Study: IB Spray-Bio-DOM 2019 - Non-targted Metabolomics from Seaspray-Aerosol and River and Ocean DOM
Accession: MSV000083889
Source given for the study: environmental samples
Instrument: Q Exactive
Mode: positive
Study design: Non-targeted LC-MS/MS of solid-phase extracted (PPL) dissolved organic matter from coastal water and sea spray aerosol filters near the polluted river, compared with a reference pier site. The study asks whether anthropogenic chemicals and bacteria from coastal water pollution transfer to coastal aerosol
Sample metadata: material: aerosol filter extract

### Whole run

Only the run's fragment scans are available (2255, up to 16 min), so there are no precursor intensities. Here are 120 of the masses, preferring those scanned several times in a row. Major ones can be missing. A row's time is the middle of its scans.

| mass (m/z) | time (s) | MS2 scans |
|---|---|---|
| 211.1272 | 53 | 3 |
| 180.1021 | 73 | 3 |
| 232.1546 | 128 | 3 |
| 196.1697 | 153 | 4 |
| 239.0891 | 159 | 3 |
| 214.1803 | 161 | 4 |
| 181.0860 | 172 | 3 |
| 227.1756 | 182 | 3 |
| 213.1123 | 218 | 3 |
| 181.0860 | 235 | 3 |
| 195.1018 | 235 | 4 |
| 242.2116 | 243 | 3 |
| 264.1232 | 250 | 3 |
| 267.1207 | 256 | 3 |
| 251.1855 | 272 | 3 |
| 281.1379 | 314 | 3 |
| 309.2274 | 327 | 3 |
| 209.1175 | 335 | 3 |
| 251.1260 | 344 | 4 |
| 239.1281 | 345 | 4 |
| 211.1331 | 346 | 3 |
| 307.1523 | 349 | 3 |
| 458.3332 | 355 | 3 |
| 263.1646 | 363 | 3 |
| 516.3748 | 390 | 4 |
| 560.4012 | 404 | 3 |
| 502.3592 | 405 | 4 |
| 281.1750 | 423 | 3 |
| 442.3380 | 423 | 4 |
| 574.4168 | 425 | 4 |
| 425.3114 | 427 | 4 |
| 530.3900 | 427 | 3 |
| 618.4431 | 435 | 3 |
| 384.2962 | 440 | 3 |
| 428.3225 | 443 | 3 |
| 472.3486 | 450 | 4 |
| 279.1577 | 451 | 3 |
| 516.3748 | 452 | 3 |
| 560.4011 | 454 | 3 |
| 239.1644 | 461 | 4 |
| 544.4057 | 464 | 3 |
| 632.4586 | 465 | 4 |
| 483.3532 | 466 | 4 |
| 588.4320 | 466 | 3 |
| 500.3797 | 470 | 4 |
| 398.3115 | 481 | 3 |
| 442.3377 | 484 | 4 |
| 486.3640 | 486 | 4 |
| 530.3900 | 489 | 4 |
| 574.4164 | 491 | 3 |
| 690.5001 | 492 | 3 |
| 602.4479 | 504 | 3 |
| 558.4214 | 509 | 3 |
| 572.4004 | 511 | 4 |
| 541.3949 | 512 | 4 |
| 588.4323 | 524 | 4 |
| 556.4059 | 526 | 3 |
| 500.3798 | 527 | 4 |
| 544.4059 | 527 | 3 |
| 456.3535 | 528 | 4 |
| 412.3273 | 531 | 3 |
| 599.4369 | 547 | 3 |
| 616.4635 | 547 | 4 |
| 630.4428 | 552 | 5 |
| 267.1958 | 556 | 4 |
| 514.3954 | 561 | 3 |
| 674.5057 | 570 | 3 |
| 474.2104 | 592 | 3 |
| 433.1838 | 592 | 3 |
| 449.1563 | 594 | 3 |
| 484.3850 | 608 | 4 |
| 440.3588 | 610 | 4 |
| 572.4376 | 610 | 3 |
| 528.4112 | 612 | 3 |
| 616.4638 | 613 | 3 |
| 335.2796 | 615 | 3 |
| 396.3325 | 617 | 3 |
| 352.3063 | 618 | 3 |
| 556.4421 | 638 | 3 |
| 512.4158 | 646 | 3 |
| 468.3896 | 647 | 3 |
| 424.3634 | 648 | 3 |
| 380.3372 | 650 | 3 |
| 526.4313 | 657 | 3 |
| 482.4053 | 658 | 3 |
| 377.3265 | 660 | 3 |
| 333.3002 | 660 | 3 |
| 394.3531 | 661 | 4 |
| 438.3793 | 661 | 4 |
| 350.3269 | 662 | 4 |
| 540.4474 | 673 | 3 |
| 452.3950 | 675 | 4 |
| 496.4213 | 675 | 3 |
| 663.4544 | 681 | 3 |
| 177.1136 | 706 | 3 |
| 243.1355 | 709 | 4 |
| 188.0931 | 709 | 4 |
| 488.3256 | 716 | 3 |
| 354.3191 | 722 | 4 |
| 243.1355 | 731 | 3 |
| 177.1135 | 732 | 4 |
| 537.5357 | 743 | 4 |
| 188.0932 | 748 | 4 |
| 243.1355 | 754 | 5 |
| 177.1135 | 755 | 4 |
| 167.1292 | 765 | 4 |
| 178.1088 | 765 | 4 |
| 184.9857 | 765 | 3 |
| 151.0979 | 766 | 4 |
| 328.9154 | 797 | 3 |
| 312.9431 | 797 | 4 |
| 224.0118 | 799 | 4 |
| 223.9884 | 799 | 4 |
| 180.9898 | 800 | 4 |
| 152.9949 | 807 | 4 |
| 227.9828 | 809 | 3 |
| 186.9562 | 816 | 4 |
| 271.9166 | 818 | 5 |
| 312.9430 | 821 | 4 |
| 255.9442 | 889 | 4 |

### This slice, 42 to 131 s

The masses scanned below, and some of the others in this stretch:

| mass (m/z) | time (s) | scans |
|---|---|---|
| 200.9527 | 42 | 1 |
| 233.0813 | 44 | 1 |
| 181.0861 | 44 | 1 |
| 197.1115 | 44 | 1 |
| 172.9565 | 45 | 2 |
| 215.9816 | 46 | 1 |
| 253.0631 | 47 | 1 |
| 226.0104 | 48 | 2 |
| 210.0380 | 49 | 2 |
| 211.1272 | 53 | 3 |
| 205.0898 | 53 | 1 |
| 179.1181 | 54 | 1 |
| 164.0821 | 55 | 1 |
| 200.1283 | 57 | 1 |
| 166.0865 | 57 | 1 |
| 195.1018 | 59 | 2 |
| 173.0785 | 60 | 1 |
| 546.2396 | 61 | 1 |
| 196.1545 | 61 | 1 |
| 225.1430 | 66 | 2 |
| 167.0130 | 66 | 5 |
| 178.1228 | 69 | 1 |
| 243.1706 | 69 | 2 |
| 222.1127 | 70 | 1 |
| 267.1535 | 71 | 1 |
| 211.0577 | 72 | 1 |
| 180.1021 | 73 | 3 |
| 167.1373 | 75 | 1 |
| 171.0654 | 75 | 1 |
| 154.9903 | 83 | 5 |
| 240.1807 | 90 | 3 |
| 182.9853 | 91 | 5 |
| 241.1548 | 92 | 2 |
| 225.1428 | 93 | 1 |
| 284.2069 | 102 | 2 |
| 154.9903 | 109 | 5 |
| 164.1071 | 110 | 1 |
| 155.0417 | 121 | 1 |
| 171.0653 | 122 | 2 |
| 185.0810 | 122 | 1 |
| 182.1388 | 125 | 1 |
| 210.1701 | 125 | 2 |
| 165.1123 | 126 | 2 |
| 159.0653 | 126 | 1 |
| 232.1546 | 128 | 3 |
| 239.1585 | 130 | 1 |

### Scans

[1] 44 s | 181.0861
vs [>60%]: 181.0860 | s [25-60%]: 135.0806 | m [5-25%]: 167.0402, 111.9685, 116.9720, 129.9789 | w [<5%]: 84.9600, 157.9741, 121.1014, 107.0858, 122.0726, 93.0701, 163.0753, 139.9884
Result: C10H13O3+; most likely C10H12O3 as [M+H]+. No structure assigned.

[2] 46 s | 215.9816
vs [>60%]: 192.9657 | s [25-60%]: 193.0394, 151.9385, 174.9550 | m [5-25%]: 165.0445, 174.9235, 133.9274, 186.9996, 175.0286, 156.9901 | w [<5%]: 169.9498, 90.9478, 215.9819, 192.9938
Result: Likely inorganic or metal-containing ion. Estimated probability 0.65.

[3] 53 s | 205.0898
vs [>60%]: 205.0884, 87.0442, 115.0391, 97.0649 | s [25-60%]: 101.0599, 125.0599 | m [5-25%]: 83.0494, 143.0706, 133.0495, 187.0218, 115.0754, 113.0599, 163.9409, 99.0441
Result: Tentative formulas, best first: C9H17O3S+ 0.83. Under C9H17O3S+: assigned product ions: 143.0706 C7H11O3+, 125.0599 C7H9O2+, 115.0754 C6H11O2+, 115.0391 C5H7O3+, 113.0599 C6H9O2+, 101.0599 C5H9O2+, 99.0441 C5H7O2+, 97.0649 C6H9O+, 87.0442 C4H7O2+, 83.0494 C5H7O+.

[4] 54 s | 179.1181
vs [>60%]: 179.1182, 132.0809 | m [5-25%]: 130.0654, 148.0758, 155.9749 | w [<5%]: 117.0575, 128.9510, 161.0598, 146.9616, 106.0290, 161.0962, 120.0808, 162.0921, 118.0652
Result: Composition C10H15N2O+; not identified further. Estimated probability 1.00. Likely class: Pyridines and derivatives.
Fragment ions: 106.0290 C6H4NO+ (C4H11N lost) | 130.0654 C9H8N+ | 132.0809 C9H10N+ (CH5NO lost) | 148.0758 C9H10NO+ (CH5N lost) | 179.1182 precursor

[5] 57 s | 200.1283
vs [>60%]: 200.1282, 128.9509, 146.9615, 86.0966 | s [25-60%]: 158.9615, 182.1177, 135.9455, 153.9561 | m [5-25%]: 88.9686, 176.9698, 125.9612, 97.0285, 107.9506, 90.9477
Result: Likely inorganic or metal-containing ion. Estimated probability 0.80.

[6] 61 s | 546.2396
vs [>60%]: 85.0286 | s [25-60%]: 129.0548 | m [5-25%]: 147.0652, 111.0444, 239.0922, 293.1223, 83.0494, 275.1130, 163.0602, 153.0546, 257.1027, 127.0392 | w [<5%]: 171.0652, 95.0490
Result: Tentative composition C21H40NO15+. Estimated probability 0.70.
Chance of each structure: CC1OC(OC2C(OCCCN)OC(CO)C(O)C2OC2OC(CO)C(O)C(O)C2O)C(O)C(O)C1O as [M+H]+ (0.07) | C=CCOC1OC(CO)C(O)C(OC2OC(CO)C(O)C(O)C2O)C1OC1OC(C)C(O)C(O)C1O as [M+NH4]+ (0.05) | C=CCOC1OC(CO)C(OC2OC(CO)C(O)C(O)C2O)C(OC2OC(C)C(O)C(O)C2O)C1O as [M+NH4]+ (in silico) (0.04) | other (0.84)
Fragment ions: 83.0494 C5H7O+ | 85.0286 C4H5O2+ | 111.0444 C6H7O2+ | 127.0392 C6H7O3+ | 129.0548 C6H9O3+ | 147.0652 C6H11O4+ | 153.0546 C8H9O3+ | 163.0602 C6H11O5+ | 171.0652 C8H11O4+ | 239.0922 C12H15O5+ | 257.1027 C12H17O6+ | 275.1130 C12H19O7+

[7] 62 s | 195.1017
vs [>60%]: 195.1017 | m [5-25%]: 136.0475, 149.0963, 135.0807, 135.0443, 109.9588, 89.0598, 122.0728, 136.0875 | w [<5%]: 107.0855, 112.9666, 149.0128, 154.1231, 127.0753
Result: Composition C11H15O3+; not identified further. Estimated probability 0.99.
Fragment ions: 107.0855 C8H11+ (C3H4O3 lost) | 122.0728 C8H10O+• | 127.0753 C7H11O2+ (C4H4O lost) | 135.0443 C8H7O2+ (C3H8O lost) | 135.0807 C9H11O+ (C2H4O2 lost) | 136.0875 C9H12O+• | 149.0963 C10H13O+ (CH2O2 lost) | 195.1017 precursor

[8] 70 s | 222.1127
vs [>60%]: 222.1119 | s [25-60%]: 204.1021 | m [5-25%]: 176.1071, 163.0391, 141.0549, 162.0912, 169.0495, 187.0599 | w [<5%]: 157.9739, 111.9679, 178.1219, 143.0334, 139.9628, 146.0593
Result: C12H16NO3+; most likely C12H15NO3 as [M+H]+. No structure assigned. Estimated probability 0.74.
Fragment ions: 141.0549 C7H9O3+ (C5H7N lost) | 146.0593 C9H8NO+ (C3H8O2 lost) | 162.0912 C10H12NO+ (C2H4O2 lost) | 163.0391 C9H7O3+ (C3H9N lost) | 176.1071 C11H14NO+ (CH2O2 lost) | 178.1219 C11H16NO+ (CO2 lost) | 204.1021 C12H14NO2+ (H2O lost) | 222.1119 precursor

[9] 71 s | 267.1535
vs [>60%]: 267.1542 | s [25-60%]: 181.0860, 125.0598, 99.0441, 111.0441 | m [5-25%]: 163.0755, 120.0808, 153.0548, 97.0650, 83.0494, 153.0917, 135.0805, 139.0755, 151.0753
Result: By mass alone: 135.0805 C9H11O+, 120.0808 C8H10N+, 97.0650 C6H9O+, 83.0494 C5H7O+.

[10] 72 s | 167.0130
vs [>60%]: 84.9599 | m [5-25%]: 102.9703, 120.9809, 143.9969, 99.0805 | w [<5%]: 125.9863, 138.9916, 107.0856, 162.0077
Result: Likely inorganic or metal-containing ion. Estimated probability 0.80.

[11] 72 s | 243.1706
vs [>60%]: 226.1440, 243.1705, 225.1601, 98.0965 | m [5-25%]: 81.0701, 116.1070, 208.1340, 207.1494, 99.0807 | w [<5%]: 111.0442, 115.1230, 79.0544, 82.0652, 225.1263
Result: Composition C12H23N2O3+; not identified further. Estimated probability 0.99.
Fragment ions: 81.0701 C6H9+ (C6H14N2O3 lost) | 98.0965 C6H12N+ (C6H11NO3 lost) | 99.0807 C6H11O+ (C6H12N2O2 lost) | 111.0442 C6H7O2+ (C6H16N2O lost) | 116.1070 C6H14NO+ (C6H9NO2 lost) | 207.1494 C12H19N2O+ (2 H2O lost) | 208.1340 C12H18NO2+ (H2O + NH3 lost) | 225.1601 C12H21N2O2+ (H2O lost) | 226.1440 C12H20NO3+ (NH3 lost) | 243.1705 precursor

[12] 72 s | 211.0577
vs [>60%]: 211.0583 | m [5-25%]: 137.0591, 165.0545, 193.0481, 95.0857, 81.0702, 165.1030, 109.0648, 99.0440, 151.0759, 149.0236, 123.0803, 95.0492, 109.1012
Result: Tentative composition C8H12NaO5+. Estimated probability 0.57.
Fragment ions: 81.0702 C6H9+ (C2H3NaO5 lost) | 95.0492 C6H7O+ (C2H5NaO4 lost) | 99.0440 C5H7O2+ (C3H5NaO3 lost) | 109.0648 C7H9O+ (CH3NaO4 lost) | 137.0591 C8H9O2+ | 193.0481 C8H10NaO4+ (H2O lost) | 211.0583 precursor

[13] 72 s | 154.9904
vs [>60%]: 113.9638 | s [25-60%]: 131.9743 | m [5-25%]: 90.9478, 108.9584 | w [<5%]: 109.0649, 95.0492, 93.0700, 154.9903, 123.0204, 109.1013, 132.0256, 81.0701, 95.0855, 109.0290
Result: Likely iron adduct ion: FeC4H7N2O+. Estimated probability 0.92.

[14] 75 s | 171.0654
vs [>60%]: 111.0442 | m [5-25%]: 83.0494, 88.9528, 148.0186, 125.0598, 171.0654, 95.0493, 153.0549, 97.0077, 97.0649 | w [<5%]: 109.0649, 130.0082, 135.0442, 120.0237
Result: Composition C8H11O4+; not identified further. Estimated probability 1.00.
Fragment ions: 83.0494 C5H7O+ (C3H4O3 lost) | 95.0493 C6H7O+ (C2H4O3 lost) | 97.0649 C6H9O+ (C2H2O3 lost) | 109.0649 C7H9O+ (CH2O3 lost) | 111.0442 C6H7O2+ (C2H4O2 lost) | 125.0598 C7H9O2+ (CH2O2 lost) | 153.0549 C8H9O3+ (H2O lost) | 171.0654 precursor

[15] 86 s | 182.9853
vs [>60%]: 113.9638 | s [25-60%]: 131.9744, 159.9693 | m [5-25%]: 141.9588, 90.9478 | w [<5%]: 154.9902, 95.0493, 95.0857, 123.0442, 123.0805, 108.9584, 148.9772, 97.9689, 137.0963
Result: Likely iron adduct ion: FeC5H7N2O2+. This scan alone may not settle the call. Estimated probability 0.84.

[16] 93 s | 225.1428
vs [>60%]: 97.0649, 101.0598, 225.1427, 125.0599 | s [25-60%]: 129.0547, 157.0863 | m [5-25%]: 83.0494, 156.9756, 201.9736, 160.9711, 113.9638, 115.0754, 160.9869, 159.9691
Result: No confident match or formula.

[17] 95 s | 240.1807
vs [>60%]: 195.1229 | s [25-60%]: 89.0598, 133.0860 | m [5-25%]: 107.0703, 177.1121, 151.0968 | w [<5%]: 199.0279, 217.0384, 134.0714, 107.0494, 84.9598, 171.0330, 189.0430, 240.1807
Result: [M+NH4]+ of C10H22O5, probably 3,6,9,12-Tetraoxatetradecan-1-ol, CCOCCOCCOCCOCCO. Estimated probability 0.73. Likely class: Organooxygen compounds.
Chance of each structure for C10H22O5 [M+NH4]+: 3,6,9,12-Tetraoxatetradecan-1-ol, CCOCCOCCOCCOCCO (0.73) | other (0.27)
Fragment ions: 89.0598 C4H9O2+ | 107.0703 C4H11O3+ (*OCCOCCO) | 151.0968 C6H15O4+ (*OCCOCCOCCO) | 177.1121 C8H17O4+ | 195.1229 C8H19O5+ (C2H7N lost) | 240.1807 precursor

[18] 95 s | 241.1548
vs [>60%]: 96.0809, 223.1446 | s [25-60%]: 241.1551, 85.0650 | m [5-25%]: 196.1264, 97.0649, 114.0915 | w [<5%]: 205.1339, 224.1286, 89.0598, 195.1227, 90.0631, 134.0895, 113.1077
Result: Composition C12H21N2O3+; not identified further. Estimated probability 1.00.
Fragment ions: 85.0650 C5H9O+ (C7H12N2O2 lost) | 96.0809 C6H10N+ (C6H11NO3 lost) | 97.0649 C6H9O+ (C6H12N2O2 lost) | 114.0915 C6H12NO+ (C6H9NO2 lost) | 205.1339 C12H17N2O+ (2 H2O lost) | 223.1446 C12H19N2O2+ (H2O lost) | 224.1286 C12H18NO3+ (NH3 lost) | 241.1551 precursor

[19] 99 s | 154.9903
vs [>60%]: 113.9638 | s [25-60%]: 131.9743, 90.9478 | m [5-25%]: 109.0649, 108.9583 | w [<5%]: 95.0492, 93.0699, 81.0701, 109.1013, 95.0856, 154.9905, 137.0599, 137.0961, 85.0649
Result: Likely iron adduct ion: FeC4H7N2O+. Estimated probability 0.92.

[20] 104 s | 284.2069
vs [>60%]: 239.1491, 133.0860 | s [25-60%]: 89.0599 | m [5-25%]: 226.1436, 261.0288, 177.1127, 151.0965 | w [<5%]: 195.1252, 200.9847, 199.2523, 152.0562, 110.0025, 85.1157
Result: [M+NH4]+ of C12H26O6; best candidate, uncertain: 3,6,9,12,15-Pentaoxaheptadecan-1-ol, CCOCCOCCOCCOCCOCCO. Estimated probability 0.53. Likely class: Organooxygen compounds.
Chance of each structure for C12H26O6 [M+NH4]+: 3,6,9,12,15-Pentaoxaheptadecan-1-ol, CCOCCOCCOCCOCCOCCO (0.53) | other (0.47)
Fragment ions: 89.0599 C4H9O2+ | 133.0860 C6H13O3+ | 151.0965 C6H15O4+ (C6H15NO2 lost) | 239.1491 C10H23O6+ (C2H7N lost)

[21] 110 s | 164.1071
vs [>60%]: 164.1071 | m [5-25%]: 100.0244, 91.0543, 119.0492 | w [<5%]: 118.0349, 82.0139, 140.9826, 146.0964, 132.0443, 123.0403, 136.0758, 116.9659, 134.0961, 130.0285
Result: C10H14NO+; most likely C10H13NO as [M+H]+. No structure assigned. Estimated probability 0.94.
Fragment ions: 91.0543 C7H7+ (C3H7NO lost) | 119.0492 C8H7O+ (C2H7N lost) | 134.0961 C9H12N+ (CH2O lost) | 136.0758 C8H10NO+ (C2H4 lost) | 146.0964 C10H12N+ (H2O lost) | 164.1071 precursor

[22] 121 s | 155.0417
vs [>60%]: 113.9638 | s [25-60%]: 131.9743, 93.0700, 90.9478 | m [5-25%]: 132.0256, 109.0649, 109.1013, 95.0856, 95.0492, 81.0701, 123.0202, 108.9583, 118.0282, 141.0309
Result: By mass alone: 109.0649 C7H9O+, 95.0492 C6H7O+, 93.0700 C7H9+, 81.0701 C6H9+.

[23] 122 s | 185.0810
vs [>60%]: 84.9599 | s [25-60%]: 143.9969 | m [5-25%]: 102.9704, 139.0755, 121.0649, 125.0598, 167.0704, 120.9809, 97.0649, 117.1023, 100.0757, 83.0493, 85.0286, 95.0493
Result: Composition C9H13O4+; not identified further. Much of the strong signal is not assigned to this ion.

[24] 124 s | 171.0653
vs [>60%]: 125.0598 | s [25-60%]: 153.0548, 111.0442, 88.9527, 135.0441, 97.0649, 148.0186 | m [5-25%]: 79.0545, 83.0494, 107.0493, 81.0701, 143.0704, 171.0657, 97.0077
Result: Composition C8H11O4+; not identified further. Estimated probability 1.00.
Fragment ions: 79.0545 C6H7+ (C2H4O4 lost) | 81.0701 C6H9+ (C2H2O4 lost) | 83.0494 C5H7O+ (C3H4O3 lost) | 97.0649 C6H9O+ (C2H2O3 lost) | 107.0493 C7H7O+ (CH2O2 + H2O lost) | 111.0442 C6H7O2+ (C2H4O2 lost) | 125.0598 C7H9O2+ (CH2O2 lost) | 135.0441 C8H7O2+ (2 H2O lost) | 143.0704 C7H11O3+ (CO lost) | 153.0548 C8H9O3+ (H2O lost) | 171.0657 precursor

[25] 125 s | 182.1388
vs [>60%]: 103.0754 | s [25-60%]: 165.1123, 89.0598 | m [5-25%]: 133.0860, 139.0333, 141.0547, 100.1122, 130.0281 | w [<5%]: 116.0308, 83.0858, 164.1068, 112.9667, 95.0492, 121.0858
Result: [M+NH4]+ of C7H16O4, probably Triethylene glycol monomethyl ether, COCCOCCOCCO. Estimated probability 0.78. Likely class: Organooxygen compounds.
Chance of each structure for C7H16O4 [M+NH4]+: Triethylene glycol monomethyl ether, COCCOCCOCCO (0.78) | other (0.22)
Fragment ions: 89.0598 C4H9O2+ | 103.0754 C5H11O2+ (*CCOCCOC) | 133.0860 C6H13O3+ | 165.1123 C7H17O4+ (NH3 lost)

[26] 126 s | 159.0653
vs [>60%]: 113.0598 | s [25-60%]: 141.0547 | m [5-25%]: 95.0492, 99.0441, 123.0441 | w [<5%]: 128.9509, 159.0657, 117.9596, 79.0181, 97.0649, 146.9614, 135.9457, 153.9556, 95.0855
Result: C7H11O4+; most likely C7H10O4 as [M+H]+. No structure assigned. Estimated probability 0.95.
Fragment ions: 79.0181 C5H3O+ | 95.0492 C6H7O+ (CH2O2 + H2O lost) | 97.0649 C6H9O+ (CH2O3 lost) | 99.0441 C5H7O2+ (C2H4O2 lost) | 113.0598 C6H9O2+ (CH2O2 lost) | 123.0441 C7H7O2+ (2 H2O lost) | 141.0547 C7H9O3+ (H2O lost) | 159.0657 precursor

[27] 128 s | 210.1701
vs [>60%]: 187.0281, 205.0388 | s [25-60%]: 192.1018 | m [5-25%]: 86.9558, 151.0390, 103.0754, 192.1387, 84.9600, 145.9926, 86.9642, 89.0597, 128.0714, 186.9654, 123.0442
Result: Composition C9H24NO4+; not identified further. This scan alone may not settle the call. Much of the strong signal is not assigned to this ion.

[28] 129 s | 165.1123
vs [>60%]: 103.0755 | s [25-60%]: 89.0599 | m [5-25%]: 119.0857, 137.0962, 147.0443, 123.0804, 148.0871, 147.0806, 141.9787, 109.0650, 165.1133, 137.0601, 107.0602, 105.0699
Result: Comes out with scan 25, and together they fit one molecule, C7H16O4, as [M+NH4]+ there and [M+H]+ here. [M+H]+ of C7H16O4; a weak lead is Triethylene glycol monomethyl ether, COCCOCCOCCO or something close to it. Estimated probability 0.51.
Chance of each structure for C7H16O4 [M+H]+: Triethylene glycol monomethyl ether, COCCOCCOCCO (0.10) | other (0.90)
Fragment ions: 89.0599 C4H9O2+ (C3H8O2 lost) | 103.0755 C5H11O2+ (C2H6O2 lost) | 165.1133 precursor

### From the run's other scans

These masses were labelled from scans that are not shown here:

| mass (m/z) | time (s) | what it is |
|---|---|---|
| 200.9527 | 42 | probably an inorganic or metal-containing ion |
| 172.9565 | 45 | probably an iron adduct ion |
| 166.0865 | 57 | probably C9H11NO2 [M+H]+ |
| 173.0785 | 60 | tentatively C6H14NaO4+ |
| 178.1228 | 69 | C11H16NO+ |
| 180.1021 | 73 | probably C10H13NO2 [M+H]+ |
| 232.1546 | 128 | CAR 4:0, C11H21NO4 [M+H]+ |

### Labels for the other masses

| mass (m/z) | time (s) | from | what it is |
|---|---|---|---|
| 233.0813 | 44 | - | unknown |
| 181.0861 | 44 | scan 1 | probably C10H12O3 [M+H]+ |
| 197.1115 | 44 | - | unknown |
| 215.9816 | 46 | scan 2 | probably an inorganic or metal-containing ion |
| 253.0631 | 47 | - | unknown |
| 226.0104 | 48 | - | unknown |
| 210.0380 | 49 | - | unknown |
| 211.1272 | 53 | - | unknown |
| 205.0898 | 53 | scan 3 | unknown |
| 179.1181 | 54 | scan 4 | C10H15N2O+ |
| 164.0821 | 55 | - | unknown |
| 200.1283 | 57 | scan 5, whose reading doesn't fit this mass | unknown |
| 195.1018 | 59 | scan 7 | C11H15O3+ |
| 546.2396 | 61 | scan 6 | tentatively C21H40NO15+ |
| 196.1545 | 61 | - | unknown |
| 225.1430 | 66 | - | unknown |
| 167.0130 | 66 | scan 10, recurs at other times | probably an inorganic or metal-containing ion (perhaps background, or a peak's tail) |
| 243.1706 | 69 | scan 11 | C12H23N2O3+ |
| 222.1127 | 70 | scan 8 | probably C12H15NO3 [M+H]+ |
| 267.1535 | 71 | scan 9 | unknown |
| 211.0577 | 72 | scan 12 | tentatively C8H12NaO5+ |
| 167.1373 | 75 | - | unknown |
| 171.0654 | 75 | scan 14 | C8H11O4+ |
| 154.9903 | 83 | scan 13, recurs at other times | probably an iron adduct ion (perhaps background, or a peak's tail) |
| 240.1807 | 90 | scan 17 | likely 3,6,9,12-Tetraoxatetradecan-1-ol, C10H22O5 [M+NH4]+, usually a lab contaminant |
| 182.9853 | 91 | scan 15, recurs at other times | probably an iron adduct ion (perhaps background, or a peak's tail) |
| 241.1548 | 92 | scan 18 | C12H21N2O3+ |
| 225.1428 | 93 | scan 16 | unknown |
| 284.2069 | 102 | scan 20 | tentatively 3,6,9,12,15-Pentaoxaheptadecan-1-ol, C12H26O6 [M+NH4]+, usually a lab contaminant |
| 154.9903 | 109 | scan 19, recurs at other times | probably an iron adduct ion (perhaps background, or a peak's tail) |
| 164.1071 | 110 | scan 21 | probably C10H13NO [M+H]+ |
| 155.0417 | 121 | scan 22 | unknown |
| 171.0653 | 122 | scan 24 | C8H11O4+ |
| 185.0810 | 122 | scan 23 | probably C9H13O4+ (the spectrum may be mixed) |
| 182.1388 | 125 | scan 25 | likely Triethylene glycol monomethyl ether, C7H16O4 [M+NH4]+, usually a lab contaminant |
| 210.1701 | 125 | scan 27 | probably C9H24NO4+ (the spectrum may be mixed) |
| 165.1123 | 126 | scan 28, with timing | probably [M+H]+ of the molecule that gives 182.1388 (likely Triethylene glycol monomethyl ether), usually a lab contaminant |
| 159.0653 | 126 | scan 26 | probably C7H10O4 [M+H]+ |
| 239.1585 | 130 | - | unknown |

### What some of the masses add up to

- At 125 s, 2 masses probably come from one molecule, likely Triethylene glycol monomethyl ether (C7H16O4), usually a lab contaminant: 182.1388 [M+NH4]+ and 165.1123 [M+H]+.